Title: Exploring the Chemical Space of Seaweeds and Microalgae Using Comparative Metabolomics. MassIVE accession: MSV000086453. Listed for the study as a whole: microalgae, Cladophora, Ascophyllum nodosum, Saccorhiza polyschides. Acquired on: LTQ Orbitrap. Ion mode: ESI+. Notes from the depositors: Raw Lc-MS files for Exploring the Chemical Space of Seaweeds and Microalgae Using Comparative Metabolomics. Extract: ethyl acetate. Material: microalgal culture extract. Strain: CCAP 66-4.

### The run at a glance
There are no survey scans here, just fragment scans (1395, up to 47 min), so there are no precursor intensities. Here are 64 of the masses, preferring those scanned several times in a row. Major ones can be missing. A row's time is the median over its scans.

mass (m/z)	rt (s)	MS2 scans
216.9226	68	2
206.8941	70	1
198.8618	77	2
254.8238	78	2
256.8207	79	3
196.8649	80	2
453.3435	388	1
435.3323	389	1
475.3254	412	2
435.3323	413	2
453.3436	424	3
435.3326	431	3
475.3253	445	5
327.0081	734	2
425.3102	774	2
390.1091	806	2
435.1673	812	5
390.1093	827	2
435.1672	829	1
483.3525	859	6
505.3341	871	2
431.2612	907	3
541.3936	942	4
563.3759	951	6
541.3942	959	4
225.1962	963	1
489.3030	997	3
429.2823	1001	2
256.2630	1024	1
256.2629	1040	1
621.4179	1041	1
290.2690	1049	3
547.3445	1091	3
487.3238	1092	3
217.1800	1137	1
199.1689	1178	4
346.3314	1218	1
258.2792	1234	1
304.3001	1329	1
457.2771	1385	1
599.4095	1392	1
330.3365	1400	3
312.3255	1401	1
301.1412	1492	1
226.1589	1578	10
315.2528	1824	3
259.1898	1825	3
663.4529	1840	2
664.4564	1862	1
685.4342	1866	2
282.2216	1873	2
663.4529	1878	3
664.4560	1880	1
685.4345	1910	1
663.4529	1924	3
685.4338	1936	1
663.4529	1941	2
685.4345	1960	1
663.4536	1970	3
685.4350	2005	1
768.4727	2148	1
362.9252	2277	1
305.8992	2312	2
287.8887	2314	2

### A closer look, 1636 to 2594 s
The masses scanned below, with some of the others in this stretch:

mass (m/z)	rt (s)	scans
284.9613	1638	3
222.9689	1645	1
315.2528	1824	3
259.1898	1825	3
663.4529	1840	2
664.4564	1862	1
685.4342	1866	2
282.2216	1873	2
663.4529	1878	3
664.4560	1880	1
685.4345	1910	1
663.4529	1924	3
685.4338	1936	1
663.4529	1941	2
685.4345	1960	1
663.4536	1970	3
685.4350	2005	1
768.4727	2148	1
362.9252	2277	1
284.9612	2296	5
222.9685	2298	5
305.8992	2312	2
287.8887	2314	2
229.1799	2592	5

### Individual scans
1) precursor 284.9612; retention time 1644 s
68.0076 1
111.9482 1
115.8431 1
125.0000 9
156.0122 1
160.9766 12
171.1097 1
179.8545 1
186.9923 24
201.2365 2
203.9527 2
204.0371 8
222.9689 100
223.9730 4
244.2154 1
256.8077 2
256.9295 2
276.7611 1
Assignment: Tentatively Tris(2-chloroethyl) phosphate, O=P(OCCCl)(OCCCl)OCCCl or a related isomer (C6H12Cl3O4P, [M+H]+). Estimated probability 0.55.
Ranked candidates for C6H12Cl3O4P [M+H]+:
  Tris(2-chloroethyl) phosphate, O=P(OCCCl)(OCCCl)OCCCl (0.42)
  none of these (0.58)

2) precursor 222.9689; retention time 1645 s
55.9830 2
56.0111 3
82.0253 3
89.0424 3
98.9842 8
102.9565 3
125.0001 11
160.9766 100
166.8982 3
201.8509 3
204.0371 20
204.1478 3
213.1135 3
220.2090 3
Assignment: The ion is C4H10Cl2O4P+. May be an in-source fragment. Estimated probability 0.95.

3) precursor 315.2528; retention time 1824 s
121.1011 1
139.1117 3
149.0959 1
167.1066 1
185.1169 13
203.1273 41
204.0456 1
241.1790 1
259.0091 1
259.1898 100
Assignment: [M+H]+ of C18H34O4, probably Dibutyl sebacate, CCCCOC(=O)CCCCCCCCC(=O)OCCCC. Estimated probability 0.87. Class: Fatty Acyls.
Peaks:
  259.1898 C14H27O4+ (piece *OC(=O)CCCCCCCCC(=O)OCCCC)
  203.1273 C10H19O4+
  185.1169 C10H17O3+
Ranked candidates for C18H34O4 [M+H]+:
  Dibutyl sebacate, CCCCOC(=O)CCCCCCCCC(=O)OCCCC (0.87)
  none of these (0.13)

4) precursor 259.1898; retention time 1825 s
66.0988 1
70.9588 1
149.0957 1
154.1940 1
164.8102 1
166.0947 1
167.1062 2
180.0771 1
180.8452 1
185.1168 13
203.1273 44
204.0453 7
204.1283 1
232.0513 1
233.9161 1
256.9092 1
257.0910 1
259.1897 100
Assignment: Ion C14H27O4+, likely [M+H]+ of C14H26O4; structure open. A better scan would help confirm this. Estimated probability 0.79.
Peaks:
  259.1897 C14H27O4+ (precursor)
  203.1273 C10H19O4+ (loss of C4H8)
  185.1168 C10H17O3+ (loss of C4H10O)
Ranked candidates for C14H26O4 [M+H]+:
  dibutyladipate, CCCCOC(=O)CCCCC(=O)OCCCC (0.08)
  Diisobutyl adipate, CC(C)COC(=O)CCCCC(=O)OCC(C)C (0.04)
  10-butoxy-10-oxodecanoic acid, CCCCOC(=O)CCCCCCCCC(=O)O (in silico) (0.03)
  none of these (0.85)

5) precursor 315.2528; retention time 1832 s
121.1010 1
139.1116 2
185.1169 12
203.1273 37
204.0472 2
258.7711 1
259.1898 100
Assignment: [M+H]+ of C18H34O4, probably Dibutyl sebacate, CCCCOC(=O)CCCCCCCCC(=O)OCCCC. Estimated probability 0.87. Class: Fatty Acyls.
Peaks:
  259.1898 C14H27O4+ (piece *OC(=O)CCCCCCCCC(=O)OCCCC)
  203.1273 C10H19O4+
  185.1169 C10H17O3+
Ranked candidates for C18H34O4 [M+H]+:
  Dibutyl sebacate, CCCCOC(=O)CCCCCCCCC(=O)OCCCC (0.87)
  none of these (0.13)

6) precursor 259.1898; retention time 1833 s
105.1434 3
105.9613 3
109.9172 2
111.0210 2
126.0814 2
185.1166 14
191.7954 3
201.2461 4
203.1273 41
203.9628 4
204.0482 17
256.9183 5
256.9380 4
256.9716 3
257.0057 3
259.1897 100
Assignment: Tentative composition C14H27O4+. A better scan would help confirm this. Estimated probability 0.77.
Peaks:
  259.1897 C14H27O4+ (precursor)
  203.1273 C10H19O4+ (loss of C4H8)
  185.1166 C10H17O3+ (loss of C4H10O)

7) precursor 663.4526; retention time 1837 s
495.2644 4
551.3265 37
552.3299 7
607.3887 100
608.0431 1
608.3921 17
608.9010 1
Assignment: The ion is C42H64O4P+.

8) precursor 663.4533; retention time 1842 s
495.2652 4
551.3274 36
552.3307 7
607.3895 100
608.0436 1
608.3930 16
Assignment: [M+H]+ of C42H63O4P; probably Tris(2,4-di-tert-butylphenyl)phosphate, CC(C)(C)c1ccc(OP(=O)(Oc2ccc(C(C)(C)C)cc2C(C)(C)C)Oc2ccc(C(C)(C)C)cc2C(C)(C)C)c(C(C)(C)C)c1 or a near isomer. Estimated probability 0.82. Class: Organic phosphoric acids and derivatives.
Peaks:
  607.3895 C38H56O4P+ (loss of C4H8)
  551.3274 C34H48O4P+
Ranked candidates for C42H63O4P [M+H]+:
  Tris(2,4-di-tert-butylphenyl)phosphate, CC(C)(C)c1ccc(OP(=O)(Oc2ccc(C(C)(C)C)cc2C(C)(C)C)Oc2ccc(C(C)(C)C)cc2C(C)(C)C)c(C(C)(C)C)c1 (0.44)
  none of these (0.56)

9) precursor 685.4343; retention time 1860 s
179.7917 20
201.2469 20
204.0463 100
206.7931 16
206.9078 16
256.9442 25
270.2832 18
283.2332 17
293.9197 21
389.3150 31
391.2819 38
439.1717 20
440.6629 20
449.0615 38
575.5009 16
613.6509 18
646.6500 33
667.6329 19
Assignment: Tentative composition C42H63NaO4P+. Another ion of the same compound would help confirm this. Much of the strong signal is not assigned to this ion.

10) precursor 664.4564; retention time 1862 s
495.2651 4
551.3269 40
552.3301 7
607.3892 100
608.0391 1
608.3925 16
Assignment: Tentative composition C42H64O4P+. The selected precursor is its M+1 isotope peak.

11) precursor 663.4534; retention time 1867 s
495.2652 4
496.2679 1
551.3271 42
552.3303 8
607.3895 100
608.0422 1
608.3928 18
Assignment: [M+H]+ of C42H63O4P; probably Tris(2,4-di-tert-butylphenyl)phosphate, CC(C)(C)c1ccc(OP(=O)(Oc2ccc(C(C)(C)C)cc2C(C)(C)C)Oc2ccc(C(C)(C)C)cc2C(C)(C)C)c(C(C)(C)C)c1 or a near isomer. Estimated probability 0.82. Class: Organic phosphoric acids and derivatives.
Peaks:
  607.3895 C38H56O4P+ (loss of C4H8)
  551.3271 C34H48O4P+
  495.2652 C30H40O4P+
Ranked candidates for C42H63O4P [M+H]+:
  Tris(2,4-di-tert-butylphenyl)phosphate, CC(C)(C)c1ccc(OP(=O)(Oc2ccc(C(C)(C)C)cc2C(C)(C)C)Oc2ccc(C(C)(C)C)cc2C(C)(C)C)c(C(C)(C)C)c1 (0.44)
  none of these (0.56)

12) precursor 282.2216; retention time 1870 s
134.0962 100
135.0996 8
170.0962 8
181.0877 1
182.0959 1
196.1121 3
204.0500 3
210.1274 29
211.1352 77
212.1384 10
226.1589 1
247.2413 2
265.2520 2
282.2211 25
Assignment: Ion C20H28N+, likely [M+H]+ of C20H27N; structure open. Estimated probability 0.99. Class: Benzene and substituted derivatives.
Peaks:
  282.2211 C20H28N+ (precursor)
  211.1352 C15H17N+•
  210.1274 C15H16N+ (loss of C5H12)
  170.0962 C12H12N+
  134.0962 C9H12N+
Ranked candidates for C20H27N [M+H]+:
  N-phenyl-4-(2,4,4-trimethylpentan-2-yl)aniline, CC(C)(C)CC(C)(C)c1ccc(Nc2ccccc2)cc1 (0.32)
  DBDPA, CC(C)(C)c1ccc(Nc2ccc(C(C)(C)C)cc2)cc1 (0.04)
  none of these (0.64)

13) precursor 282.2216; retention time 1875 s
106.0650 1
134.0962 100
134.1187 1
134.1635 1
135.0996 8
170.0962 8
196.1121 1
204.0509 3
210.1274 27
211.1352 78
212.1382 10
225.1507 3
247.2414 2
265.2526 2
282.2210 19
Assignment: Ion C20H28N+, likely [M+H]+ of C20H27N; structure open. Estimated probability 0.99. Class: Benzene and substituted derivatives.
Peaks:
  282.2210 C20H28N+ (precursor)
  211.1352 C15H17N+•
  210.1274 C15H16N+ (loss of C5H12)
  170.0962 C12H12N+
  134.0962 C9H12N+
Ranked candidates for C20H27N [M+H]+:
  N-phenyl-4-(2,4,4-trimethylpentan-2-yl)aniline, CC(C)(C)CC(C)(C)c1ccc(Nc2ccccc2)cc1 (0.32)
  DBDPA, CC(C)(C)c1ccc(Nc2ccc(C(C)(C)C)cc2)cc1 (0.04)
  none of these (0.64)

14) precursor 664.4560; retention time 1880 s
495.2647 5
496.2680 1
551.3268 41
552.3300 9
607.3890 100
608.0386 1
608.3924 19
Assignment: The ion is C42H64O4P+. The selected precursor is its M+1 isotope peak.

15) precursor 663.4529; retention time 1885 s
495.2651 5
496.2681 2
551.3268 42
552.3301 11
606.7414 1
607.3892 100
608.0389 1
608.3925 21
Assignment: The ion is C42H64O4P+.

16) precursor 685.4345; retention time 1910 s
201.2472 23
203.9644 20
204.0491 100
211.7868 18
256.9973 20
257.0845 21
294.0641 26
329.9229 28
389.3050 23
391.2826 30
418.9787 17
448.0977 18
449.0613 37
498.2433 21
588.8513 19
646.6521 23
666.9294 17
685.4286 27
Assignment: Tentative composition C42H63NaO4P+. Another ion of the same compound would help confirm this. Much of the strong signal is not assigned to this ion.

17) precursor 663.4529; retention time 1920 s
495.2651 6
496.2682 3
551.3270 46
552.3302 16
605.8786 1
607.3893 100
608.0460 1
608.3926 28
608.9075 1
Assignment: [M+H]+ of C42H63O4P; probably Tris(2,4-di-tert-butylphenyl)phosphate, CC(C)(C)c1ccc(OP(=O)(Oc2ccc(C(C)(C)C)cc2C(C)(C)C)Oc2ccc(C(C)(C)C)cc2C(C)(C)C)c(C(C)(C)C)c1 or a near isomer. Estimated probability 0.83. Class: Organic phosphoric acids and derivatives.
Peaks:
  607.3893 C38H56O4P+ (loss of C4H8)
  551.3270 C34H48O4P+
  495.2651 C30H40O4P+
Ranked candidates for C42H63O4P [M+H]+:
  Tris(2,4-di-tert-butylphenyl)phosphate, CC(C)(C)c1ccc(OP(=O)(Oc2ccc(C(C)(C)C)cc2C(C)(C)C)Oc2ccc(C(C)(C)C)cc2C(C)(C)C)c(C(C)(C)C)c1 (0.44)
  none of these (0.56)

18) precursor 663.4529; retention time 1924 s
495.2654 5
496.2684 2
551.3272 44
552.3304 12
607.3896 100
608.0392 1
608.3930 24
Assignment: [M+H]+ of C42H63O4P; probably Tris(2,4-di-tert-butylphenyl)phosphate, CC(C)(C)c1ccc(OP(=O)(Oc2ccc(C(C)(C)C)cc2C(C)(C)C)Oc2ccc(C(C)(C)C)cc2C(C)(C)C)c(C(C)(C)C)c1 or a near isomer. Estimated probability 0.83. Class: Organic phosphoric acids and derivatives.
Peaks:
  607.3896 C38H56O4P+ (loss of C4H8)
  551.3272 C34H48O4P+
  495.2654 C30H40O4P+
Ranked candidates for C42H63O4P [M+H]+:
  Tris(2,4-di-tert-butylphenyl)phosphate, CC(C)(C)c1ccc(OP(=O)(Oc2ccc(C(C)(C)C)cc2C(C)(C)C)Oc2ccc(C(C)(C)C)cc2C(C)(C)C)c(C(C)(C)C)c1 (0.44)
  none of these (0.56)

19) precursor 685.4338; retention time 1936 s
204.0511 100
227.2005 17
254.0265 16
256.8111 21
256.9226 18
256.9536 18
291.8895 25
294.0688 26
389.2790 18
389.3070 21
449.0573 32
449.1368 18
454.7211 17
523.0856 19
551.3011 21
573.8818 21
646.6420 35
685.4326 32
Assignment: Tentative composition C42H63NaO4P+. Another ion of the same compound would help confirm this. Much of the strong signal is not assigned to this ion.

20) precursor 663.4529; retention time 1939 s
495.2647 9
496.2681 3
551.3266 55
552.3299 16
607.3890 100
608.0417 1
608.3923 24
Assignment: The ion is C42H64O4P+.

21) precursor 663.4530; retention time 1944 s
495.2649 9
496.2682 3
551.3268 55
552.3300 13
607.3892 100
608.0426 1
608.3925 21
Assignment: [M+H]+ of C42H63O4P; probably Tris(2,4-di-tert-butylphenyl)phosphate, CC(C)(C)c1ccc(OP(=O)(Oc2ccc(C(C)(C)C)cc2C(C)(C)C)Oc2ccc(C(C)(C)C)cc2C(C)(C)C)c(C(C)(C)C)c1 or a near isomer. Estimated probability 0.83. Class: Organic phosphoric acids and derivatives.
Peaks:
  607.3892 C38H56O4P+ (loss of C4H8)
  551.3268 C34H48O4P+
  495.2649 C30H40O4P+
Ranked candidates for C42H63O4P [M+H]+:
  Tris(2,4-di-tert-butylphenyl)phosphate, CC(C)(C)c1ccc(OP(=O)(Oc2ccc(C(C)(C)C)cc2C(C)(C)C)Oc2ccc(C(C)(C)C)cc2C(C)(C)C)c(C(C)(C)C)c1 (0.44)
  none of these (0.56)

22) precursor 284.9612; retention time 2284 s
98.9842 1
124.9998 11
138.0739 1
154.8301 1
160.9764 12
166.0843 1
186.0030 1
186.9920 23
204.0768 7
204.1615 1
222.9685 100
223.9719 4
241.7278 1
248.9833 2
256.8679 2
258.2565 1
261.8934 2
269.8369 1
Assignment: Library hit: Tris(2-chloroethyl) phosphate; C6H12Cl3O4P; [M+H]+; O=P(OCCCl)(OCCCl)OCCCl. Belongs to Organic acids and derivatives / Organic phosphoric acids and derivatives.

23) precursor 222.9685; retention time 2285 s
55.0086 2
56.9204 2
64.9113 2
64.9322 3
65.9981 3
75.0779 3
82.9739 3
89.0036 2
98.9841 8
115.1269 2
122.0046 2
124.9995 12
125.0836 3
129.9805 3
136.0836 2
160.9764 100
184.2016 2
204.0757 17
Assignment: The ion is C4H10Cl2O4P+. May be an in-source fragment. Estimated probability 0.95.

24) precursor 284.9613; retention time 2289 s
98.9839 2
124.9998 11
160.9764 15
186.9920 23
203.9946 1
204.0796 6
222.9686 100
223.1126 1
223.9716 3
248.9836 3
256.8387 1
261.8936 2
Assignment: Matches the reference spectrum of Tris(2-chloroethyl) phosphate. Formula C6H12Cl3O4P, ion [M+H]+, structure C(Cl)COP(=O)(OCCCl)OCCCl. (Organic phosphoric acids and derivatives).
Peaks:
  248.9836 C6H12Cl2O4P+ (loss of HCl)

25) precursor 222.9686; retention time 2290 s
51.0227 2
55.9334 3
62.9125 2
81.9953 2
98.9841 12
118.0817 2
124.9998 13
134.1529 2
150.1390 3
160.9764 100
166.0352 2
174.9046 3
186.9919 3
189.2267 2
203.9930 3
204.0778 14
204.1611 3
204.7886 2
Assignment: The ion is C4H10Cl2O4P+. May be an in-source fragment. Estimated probability 0.95.

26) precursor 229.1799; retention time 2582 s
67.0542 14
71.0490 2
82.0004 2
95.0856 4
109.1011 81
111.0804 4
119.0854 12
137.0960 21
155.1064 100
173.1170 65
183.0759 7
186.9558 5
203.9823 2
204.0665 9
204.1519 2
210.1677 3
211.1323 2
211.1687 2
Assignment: Ion C13H25O3+, likely [M+H]+ of C13H24O3; structure open. Estimated probability 0.72.
Peaks:
  173.1170 C9H17O3+ (loss of C4H8)
  155.1064 C9H15O2+ (loss of C4H10O)
  119.0854 C9H11+
  111.0804 C7H11O+
  109.1011 C8H13+
  95.0856 C7H11+
  67.0542 C5H7+

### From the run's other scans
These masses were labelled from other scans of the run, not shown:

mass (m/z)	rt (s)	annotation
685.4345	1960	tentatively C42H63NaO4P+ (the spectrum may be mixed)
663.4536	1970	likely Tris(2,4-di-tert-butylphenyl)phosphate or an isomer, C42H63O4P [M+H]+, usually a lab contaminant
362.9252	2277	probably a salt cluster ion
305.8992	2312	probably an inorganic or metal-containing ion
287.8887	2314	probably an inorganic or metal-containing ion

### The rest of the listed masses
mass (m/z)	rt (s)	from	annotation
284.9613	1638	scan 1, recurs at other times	tentatively Tris(2-chloroethyl) phosphate or an isomer, C6H12Cl3O4P [M+H]+, usually a lab contaminant (perhaps background, or a peak's tail)
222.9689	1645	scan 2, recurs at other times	probably C4H10Cl2O4P+ (perhaps background, or a peak's tail)
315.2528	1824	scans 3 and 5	likely Dibutyl sebacate, C18H34O4 [M+H]+, usually a lab contaminant
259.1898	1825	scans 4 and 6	probably C14H26O4 [M+H]+
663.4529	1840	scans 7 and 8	likely Tris(2,4-di-tert-butylphenyl)phosphate or an isomer, C42H63O4P [M+H]+, usually a lab contaminant
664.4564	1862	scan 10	perhaps an isotope peak of C42H64O4P+
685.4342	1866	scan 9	tentatively C42H63NaO4P+ (the spectrum may be mixed)
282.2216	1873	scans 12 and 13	probably C20H27N [M+H]+
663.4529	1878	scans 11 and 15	likely Tris(2,4-di-tert-butylphenyl)phosphate or an isomer, C42H63O4P [M+H]+, usually a lab contaminant
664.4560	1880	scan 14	perhaps an isotope peak of C42H64O4P+
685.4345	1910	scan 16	tentatively C42H63NaO4P+ (the spectrum may be mixed)
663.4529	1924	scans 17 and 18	likely Tris(2,4-di-tert-butylphenyl)phosphate or an isomer, C42H63O4P [M+H]+, usually a lab contaminant
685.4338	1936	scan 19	tentatively C42H63NaO4P+ (the spectrum may be mixed)
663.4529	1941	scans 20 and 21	likely Tris(2,4-di-tert-butylphenyl)phosphate or an isomer, C42H63O4P [M+H]+, usually a lab contaminant
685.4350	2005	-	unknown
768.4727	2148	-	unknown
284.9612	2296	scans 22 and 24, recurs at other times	putatively Tris(2-chloroethyl) phosphate, C6H12Cl3O4P [M+H]+, usually a lab contaminant (perhaps background, or a peak's tail)
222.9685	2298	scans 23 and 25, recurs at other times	probably C4H10Cl2O4P+ (perhaps background, or a peak's tail)
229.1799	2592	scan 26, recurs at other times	probably C13H24O3 [M+H]+ (perhaps background, or a peak's tail)